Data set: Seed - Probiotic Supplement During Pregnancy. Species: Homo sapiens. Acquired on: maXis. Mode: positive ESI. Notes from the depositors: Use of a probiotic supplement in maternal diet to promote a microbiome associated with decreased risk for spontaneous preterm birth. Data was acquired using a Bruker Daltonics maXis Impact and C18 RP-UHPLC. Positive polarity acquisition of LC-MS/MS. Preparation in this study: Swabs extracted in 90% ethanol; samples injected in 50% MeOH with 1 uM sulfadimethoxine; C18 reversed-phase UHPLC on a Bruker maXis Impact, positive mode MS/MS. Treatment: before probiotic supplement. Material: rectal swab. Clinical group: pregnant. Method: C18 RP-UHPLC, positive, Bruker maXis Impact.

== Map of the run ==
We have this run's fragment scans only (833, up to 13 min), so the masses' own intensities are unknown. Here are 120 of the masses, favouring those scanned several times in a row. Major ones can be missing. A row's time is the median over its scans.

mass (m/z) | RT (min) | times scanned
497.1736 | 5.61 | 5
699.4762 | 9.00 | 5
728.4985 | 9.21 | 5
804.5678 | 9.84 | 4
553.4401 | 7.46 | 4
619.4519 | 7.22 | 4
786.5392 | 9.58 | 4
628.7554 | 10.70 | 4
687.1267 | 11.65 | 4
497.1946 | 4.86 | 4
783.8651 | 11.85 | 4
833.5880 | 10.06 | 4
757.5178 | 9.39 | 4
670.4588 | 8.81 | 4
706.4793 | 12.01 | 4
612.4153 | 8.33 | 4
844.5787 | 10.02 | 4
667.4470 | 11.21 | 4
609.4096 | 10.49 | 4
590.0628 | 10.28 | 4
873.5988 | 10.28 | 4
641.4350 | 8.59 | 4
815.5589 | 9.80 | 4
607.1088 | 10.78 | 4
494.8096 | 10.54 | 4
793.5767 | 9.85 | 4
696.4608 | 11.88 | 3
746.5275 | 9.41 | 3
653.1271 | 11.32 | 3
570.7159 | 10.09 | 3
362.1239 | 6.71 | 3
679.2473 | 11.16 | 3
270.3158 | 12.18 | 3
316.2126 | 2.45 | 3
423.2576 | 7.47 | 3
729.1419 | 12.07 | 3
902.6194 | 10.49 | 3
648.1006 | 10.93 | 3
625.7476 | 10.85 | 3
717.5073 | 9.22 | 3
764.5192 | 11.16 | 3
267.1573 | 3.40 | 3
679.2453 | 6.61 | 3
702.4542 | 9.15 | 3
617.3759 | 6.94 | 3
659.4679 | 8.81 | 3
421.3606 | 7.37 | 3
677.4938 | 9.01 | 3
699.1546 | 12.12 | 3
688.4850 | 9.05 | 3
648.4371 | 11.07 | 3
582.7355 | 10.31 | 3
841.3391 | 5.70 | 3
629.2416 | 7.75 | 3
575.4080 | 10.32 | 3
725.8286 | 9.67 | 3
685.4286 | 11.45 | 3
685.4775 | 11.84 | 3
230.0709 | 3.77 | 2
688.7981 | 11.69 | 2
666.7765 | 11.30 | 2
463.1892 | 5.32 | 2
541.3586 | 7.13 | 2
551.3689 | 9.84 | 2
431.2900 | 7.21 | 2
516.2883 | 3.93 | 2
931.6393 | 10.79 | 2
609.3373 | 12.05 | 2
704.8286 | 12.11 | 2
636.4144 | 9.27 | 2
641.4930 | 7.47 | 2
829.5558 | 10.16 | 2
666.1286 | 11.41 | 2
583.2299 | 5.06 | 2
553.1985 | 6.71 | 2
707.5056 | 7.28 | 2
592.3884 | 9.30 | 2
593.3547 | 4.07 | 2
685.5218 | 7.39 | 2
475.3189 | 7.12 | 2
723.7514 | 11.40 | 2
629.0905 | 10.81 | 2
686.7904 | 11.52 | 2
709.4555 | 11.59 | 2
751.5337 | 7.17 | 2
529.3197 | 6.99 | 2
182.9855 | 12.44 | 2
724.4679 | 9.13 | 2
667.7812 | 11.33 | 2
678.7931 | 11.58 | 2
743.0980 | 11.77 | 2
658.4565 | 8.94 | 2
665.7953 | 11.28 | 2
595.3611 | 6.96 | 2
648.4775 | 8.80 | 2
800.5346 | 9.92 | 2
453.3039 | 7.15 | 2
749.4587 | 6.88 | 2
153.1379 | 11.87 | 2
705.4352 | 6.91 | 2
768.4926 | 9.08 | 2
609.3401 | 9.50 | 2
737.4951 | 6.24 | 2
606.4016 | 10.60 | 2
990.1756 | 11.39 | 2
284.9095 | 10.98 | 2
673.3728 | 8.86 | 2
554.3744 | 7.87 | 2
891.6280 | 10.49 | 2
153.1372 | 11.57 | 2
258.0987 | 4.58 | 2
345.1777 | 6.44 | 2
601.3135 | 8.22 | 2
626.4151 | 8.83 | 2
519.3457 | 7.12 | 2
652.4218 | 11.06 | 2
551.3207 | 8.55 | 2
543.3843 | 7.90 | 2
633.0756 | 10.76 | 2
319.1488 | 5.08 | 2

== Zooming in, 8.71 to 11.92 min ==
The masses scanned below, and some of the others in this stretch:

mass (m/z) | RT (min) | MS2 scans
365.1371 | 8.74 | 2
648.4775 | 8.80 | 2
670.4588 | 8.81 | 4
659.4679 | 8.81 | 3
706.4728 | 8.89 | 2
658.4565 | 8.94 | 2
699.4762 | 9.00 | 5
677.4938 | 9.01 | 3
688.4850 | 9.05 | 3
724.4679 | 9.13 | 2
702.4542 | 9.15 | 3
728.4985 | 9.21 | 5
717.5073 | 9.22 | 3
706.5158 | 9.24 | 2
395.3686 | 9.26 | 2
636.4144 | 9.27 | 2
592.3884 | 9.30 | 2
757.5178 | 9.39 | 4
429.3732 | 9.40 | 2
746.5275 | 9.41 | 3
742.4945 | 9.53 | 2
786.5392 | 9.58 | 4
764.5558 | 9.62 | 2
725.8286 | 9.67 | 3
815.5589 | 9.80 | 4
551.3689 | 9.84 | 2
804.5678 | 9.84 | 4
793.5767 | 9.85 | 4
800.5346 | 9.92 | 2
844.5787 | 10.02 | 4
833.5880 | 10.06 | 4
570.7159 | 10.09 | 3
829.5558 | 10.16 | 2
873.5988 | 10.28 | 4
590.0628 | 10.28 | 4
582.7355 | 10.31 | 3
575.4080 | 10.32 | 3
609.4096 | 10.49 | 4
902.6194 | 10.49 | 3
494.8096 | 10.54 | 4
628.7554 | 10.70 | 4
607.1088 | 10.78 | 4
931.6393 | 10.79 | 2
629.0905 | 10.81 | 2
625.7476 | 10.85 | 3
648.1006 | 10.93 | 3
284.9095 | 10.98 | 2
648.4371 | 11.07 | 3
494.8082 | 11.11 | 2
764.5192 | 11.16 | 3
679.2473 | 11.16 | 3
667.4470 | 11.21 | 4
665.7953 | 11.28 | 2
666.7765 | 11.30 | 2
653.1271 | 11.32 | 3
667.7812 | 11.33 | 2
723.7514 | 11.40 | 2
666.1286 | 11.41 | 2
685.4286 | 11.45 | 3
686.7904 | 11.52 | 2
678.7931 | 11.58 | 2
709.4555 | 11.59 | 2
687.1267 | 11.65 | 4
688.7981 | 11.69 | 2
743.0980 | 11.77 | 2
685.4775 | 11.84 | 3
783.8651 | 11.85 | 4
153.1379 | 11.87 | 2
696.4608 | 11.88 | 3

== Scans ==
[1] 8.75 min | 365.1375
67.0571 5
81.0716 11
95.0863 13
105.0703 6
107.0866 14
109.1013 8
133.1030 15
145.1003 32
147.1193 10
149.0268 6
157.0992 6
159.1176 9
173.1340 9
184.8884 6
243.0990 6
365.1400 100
Small ions: 159.1176 C12H15+, 107.0866 C8H11+, 95.0863 C7H11+, 81.0716 C6H9+. Tentative formulas, best first: C14H25N2O7S+ 0.15. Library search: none.

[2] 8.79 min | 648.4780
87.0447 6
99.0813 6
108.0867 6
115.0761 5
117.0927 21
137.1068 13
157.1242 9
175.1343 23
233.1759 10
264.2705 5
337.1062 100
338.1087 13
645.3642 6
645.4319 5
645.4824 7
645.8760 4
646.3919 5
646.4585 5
Small ions: 157.1242 C9H17O2+, 87.0447 C4H7O2+. No confident formula. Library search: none.

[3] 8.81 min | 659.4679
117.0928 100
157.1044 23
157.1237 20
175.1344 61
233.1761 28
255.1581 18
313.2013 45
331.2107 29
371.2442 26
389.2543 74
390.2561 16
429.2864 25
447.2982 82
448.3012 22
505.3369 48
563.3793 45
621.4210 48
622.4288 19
Small ions: 117.0928 C6H13O2+. No confident formula. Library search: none.

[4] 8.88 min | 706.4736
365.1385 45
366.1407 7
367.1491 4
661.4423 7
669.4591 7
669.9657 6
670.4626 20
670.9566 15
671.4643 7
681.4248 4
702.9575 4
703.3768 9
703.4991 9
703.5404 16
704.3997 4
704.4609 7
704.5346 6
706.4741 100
Ion formula probably C40H69NO7P+. A better scan would help confirm this.

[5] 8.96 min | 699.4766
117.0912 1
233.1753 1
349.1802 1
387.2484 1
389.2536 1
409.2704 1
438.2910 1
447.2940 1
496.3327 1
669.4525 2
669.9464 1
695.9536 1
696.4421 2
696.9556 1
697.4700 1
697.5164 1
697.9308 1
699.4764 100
Ion formula probably C40H68NaO8+. A better scan would help confirm this.

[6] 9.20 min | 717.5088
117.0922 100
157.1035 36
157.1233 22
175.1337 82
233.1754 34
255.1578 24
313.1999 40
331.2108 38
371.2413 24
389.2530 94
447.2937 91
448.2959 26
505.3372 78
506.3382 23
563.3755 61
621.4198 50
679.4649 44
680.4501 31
Tentative formulas, best first: C39H74O9P+ 0.38. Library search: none.

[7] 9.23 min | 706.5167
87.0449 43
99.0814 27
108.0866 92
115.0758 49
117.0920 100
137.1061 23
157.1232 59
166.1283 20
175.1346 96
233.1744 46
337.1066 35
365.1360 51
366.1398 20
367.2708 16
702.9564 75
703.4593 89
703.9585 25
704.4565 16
Small ions: 87.0449 C4H7O2+. No confident formula. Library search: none.

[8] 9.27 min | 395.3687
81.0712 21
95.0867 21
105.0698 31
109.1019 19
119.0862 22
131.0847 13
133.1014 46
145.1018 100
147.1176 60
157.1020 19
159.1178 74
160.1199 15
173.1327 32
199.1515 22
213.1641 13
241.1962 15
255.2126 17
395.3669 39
C29H47+; most likely C29H50O2 as [M+H-2H2O]+. No structure assigned. Likely class: Steroids and steroid derivatives.
Assigned peaks:
- m/z 395.3669 C29H47+ (precursor)
- m/z 255.2126 C19H27+
- m/z 241.1962 C18H25+
- m/z 213.1641 C16H21+
- m/z 173.1327 C13H17+
- m/z 159.1178 C12H15+
- m/z 157.1020 C12H13+
- m/z 147.1176 C11H15+
- m/z 145.1018 C11H13+
- m/z 133.1014 C10H13+
- m/z 131.0847 C10H11+
- m/z 119.0862 C9H11+
- m/z 109.1019 C8H13+
- m/z 105.0698 C8H9+
- m/z 95.0867 C7H11+
- m/z 81.0712 C6H9+

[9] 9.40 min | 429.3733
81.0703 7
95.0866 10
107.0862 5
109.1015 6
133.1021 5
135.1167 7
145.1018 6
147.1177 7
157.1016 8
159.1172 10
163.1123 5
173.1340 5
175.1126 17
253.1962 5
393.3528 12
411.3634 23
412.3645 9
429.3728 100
[M+H]+ of C29H48O2; a weak lead is CCC(CCC(C)C1CCC2C3C(=O)C=C4CC(O)CCC4(C)C3CCC12C)C(C)C or something close to it. Likely class: Steroids and steroid derivatives.
Assigned peaks:
- m/z 429.3728 C29H49O2+ (precursor)
- m/z 411.3634 C29H47O+
- m/z 393.3528 C29H45+
- m/z 175.1126 C12H15O+
- m/z 173.1340 C13H17+
- m/z 163.1123 C11H15O+
- m/z 159.1172 C12H15+
- m/z 157.1016 C12H13+
- m/z 147.1177 C11H15+
- m/z 145.1018 C11H13+
- m/z 135.1167 C10H15+
- m/z 133.1021 C10H13+
- m/z 109.1015 C8H13+
- m/z 107.0862 C8H11+
- m/z 95.0866 C7H11+
- m/z 81.0703 C6H9+
Structure candidates for C29H48O2 [M+H]+, most likely first:
- CCC(CCC(C)C1CCC2C3C(=O)C=C4CC(O)CCC4(C)C3CCC12C)C(C)C 24%
- 6alpha-hydroxystigmast-4-en-3-one, CCC(CCC(C)C1CCC2C3CC(O)C4=CC(=O)CCC4(C)C3CCC12C)C(C)C 10%
- CCC(CCC(C)C1CCC2C3C(C=O)=C4CC(O)CCC4(C)C3CCC12C)C(C)C 5%
- other 61%

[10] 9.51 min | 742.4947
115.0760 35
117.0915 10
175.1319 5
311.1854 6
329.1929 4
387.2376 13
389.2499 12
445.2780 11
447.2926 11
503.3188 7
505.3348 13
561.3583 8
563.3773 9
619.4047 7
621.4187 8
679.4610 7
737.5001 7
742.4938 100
Tentative formulas, best first: C40H73NO9P+ 0.08. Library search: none.

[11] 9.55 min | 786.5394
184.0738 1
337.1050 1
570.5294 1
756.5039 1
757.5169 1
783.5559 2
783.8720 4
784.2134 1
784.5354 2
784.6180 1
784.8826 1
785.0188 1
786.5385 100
Ion formula probably C42H77NO10P+. A better scan would help confirm this.

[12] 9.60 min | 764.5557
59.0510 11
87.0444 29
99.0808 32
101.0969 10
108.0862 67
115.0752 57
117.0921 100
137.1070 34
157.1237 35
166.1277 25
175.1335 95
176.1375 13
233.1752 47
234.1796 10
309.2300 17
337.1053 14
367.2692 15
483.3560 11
Ion formula probably C44H79NO7P+. A better scan would help confirm this.
Assigned peaks:
- m/z 233.1752 C12H25O4+
- m/z 175.1335 C9H19O3+
- m/z 157.1237 C9H17O2+
- m/z 117.0921 C6H13O2+
- m/z 115.0752 C6H11O2+
- m/z 101.0969 C6H13O+
- m/z 99.0808 C6H11O+
- m/z 87.0444 C4H7O2+
- m/z 59.0510 C3H7O+

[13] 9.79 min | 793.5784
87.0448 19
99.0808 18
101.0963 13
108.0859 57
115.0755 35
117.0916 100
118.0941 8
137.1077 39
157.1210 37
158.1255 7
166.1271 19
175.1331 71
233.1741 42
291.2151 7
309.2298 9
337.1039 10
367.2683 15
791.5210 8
Small ions: 87.0448 C4H7O2+. No confident formula. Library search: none.

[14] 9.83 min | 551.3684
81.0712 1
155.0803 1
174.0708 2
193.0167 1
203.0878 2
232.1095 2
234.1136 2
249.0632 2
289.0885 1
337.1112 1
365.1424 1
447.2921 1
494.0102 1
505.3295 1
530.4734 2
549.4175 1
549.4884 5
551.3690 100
Mass differences fit C2H6O to 505.3295. Small ions: 81.0712 C6H9+. No confident formula. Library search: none.

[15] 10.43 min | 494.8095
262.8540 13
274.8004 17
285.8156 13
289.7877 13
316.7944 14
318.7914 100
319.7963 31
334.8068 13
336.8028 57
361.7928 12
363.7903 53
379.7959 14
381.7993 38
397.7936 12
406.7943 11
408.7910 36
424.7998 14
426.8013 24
Likely inorganic or metal-containing ion.

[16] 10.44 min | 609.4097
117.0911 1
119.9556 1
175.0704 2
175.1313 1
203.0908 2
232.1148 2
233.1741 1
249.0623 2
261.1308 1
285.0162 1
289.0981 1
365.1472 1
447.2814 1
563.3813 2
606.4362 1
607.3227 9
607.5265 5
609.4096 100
Likely siloxane background ion. A better scan would help confirm this.

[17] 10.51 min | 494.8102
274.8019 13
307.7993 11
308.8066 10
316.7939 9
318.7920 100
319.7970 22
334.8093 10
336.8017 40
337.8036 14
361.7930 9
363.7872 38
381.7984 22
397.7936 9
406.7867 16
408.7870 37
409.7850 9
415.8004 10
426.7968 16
Likely inorganic or metal-containing ion.

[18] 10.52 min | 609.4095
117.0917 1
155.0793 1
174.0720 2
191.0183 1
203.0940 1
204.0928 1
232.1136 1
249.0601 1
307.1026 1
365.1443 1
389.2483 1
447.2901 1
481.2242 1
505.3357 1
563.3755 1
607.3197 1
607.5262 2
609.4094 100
Likely siloxane background ion. A better scan would help confirm this.

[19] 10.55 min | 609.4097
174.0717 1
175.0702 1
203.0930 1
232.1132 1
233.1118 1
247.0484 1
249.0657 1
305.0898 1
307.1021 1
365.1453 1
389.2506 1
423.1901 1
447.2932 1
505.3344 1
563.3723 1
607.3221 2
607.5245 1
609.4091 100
Likely siloxane background ion. A better scan would help confirm this.

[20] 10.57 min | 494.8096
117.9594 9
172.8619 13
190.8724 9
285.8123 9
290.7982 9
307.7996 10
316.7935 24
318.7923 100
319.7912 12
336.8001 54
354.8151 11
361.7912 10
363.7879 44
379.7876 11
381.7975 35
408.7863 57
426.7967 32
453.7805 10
Likely inorganic or metal-containing ion.

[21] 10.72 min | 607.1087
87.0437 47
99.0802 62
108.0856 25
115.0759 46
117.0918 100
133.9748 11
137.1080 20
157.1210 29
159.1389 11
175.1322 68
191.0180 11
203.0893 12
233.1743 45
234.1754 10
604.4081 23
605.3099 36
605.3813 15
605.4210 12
Small ions: 87.0437 C4H7O2+. Tentative formulas, best first: C23H28O17P+ 0.14. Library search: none.

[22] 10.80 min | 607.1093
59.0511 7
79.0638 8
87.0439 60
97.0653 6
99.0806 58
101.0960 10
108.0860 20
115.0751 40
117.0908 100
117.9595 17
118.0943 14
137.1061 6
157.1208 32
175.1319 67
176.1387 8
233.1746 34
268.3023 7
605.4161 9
Small ions: 87.0439 C4H7O2+, 59.0511 C3H7O+. No confident formula. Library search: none.

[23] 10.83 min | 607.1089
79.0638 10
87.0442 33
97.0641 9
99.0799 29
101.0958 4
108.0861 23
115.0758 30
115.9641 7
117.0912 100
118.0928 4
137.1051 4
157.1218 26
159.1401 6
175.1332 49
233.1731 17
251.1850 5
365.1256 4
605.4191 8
Small ions: 159.1401 C9H19O2+, 87.0442 C4H7O2+. Tentative formulas, best first: C23H28O17P+ 0.10. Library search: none.

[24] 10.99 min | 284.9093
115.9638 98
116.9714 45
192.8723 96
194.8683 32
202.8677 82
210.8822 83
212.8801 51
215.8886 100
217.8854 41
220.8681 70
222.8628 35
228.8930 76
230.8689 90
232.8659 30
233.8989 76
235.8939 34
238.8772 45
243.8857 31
Likely inorganic or metal-containing ion.

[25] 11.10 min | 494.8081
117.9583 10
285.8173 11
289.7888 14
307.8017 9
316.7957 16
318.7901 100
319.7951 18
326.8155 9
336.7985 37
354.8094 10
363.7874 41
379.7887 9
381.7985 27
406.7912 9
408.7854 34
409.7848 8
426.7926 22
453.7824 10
Likely inorganic or metal-containing ion.

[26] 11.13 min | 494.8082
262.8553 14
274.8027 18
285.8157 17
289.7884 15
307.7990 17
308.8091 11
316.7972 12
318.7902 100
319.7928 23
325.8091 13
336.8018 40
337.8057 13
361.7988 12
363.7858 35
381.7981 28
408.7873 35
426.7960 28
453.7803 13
Likely inorganic or metal-containing ion.

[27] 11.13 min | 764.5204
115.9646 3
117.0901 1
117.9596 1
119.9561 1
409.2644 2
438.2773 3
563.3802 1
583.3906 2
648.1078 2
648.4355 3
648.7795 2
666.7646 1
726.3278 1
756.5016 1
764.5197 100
Ion formula probably C43H75NO8P+. A better scan would help confirm this.

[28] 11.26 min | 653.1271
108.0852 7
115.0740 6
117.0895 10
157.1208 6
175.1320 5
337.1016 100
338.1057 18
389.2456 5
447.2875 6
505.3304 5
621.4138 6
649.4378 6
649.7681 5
Tentative formulas, best first: C35H25O13+ 0.25. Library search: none.

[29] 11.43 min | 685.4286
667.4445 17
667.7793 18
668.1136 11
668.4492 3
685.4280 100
Ion formula probably C42H63NaO4P+. This ion alone may not settle the call.

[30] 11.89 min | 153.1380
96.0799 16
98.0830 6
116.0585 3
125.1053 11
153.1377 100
Ion formula probably C9H17N2+.
Assigned peaks:
- m/z 153.1377 C9H17N2+ (precursor)
- m/z 96.0799 C6H10N+

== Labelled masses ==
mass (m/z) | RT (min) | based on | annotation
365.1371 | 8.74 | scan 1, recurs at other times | no label (perhaps background, or a peak's tail)
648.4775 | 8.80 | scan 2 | no label
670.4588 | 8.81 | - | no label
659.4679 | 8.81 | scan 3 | no label
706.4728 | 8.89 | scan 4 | tentatively C40H69NO7P+
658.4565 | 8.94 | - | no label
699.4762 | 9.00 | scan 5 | tentatively C40H68NaO8+
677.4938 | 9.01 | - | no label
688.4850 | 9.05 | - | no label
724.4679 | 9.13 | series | probably a PEG-type polymer or detergent, in a series 44.026 Da apart in neutral mass
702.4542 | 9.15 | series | probably a PEG-type polymer or detergent, in a series 44.026 Da apart in neutral mass
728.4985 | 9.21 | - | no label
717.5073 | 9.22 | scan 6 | no label
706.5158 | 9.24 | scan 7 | no label
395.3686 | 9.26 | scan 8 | probably C29H50O2 [M+H-2H2O]+
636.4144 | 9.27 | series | probably a PEG-type polymer or detergent, in a series 44.026 Da apart in neutral mass
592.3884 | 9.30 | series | probably a PEG-type polymer or detergent, in a series 44.026 Da apart in neutral mass
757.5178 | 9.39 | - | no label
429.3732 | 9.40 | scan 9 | tentatively CCC(CCC(C)C1CCC2C3C(=O)C=C4CC(O)CCC4(C)C3CCC12C)C(C)C or an isomer, C29H48O2 [M+H]+
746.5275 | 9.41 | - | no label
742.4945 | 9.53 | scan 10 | no label
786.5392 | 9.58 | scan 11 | tentatively C42H77NO10P+
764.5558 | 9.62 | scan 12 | tentatively C44H79NO7P+
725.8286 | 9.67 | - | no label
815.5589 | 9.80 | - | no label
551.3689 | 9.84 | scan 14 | no label
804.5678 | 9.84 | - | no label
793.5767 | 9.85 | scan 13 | no label
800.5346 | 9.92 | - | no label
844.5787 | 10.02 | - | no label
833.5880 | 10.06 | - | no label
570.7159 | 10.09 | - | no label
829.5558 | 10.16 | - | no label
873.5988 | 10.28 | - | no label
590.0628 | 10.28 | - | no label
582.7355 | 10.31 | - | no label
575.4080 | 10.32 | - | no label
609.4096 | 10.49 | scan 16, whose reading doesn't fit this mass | no label
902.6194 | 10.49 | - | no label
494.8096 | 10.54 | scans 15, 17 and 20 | probably an inorganic or metal-containing ion
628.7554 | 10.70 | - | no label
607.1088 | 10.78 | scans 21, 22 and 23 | no label
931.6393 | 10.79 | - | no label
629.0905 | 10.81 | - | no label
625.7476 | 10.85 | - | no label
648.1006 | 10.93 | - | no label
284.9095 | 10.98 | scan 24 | probably an inorganic or metal-containing ion
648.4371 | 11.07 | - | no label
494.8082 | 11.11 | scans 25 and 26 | probably an inorganic or metal-containing ion
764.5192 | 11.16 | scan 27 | tentatively C43H75NO8P+
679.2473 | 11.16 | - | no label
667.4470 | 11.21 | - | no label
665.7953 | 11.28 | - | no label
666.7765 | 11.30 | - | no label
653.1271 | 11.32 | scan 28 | no label
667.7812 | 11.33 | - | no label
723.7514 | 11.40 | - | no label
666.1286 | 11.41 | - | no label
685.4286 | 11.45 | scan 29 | tentatively C42H63NaO4P+
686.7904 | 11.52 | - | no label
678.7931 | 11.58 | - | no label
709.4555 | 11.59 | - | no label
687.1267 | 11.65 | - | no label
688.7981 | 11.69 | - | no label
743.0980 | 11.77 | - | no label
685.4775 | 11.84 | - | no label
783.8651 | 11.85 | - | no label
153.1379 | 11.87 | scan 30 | tentatively C9H17N2+
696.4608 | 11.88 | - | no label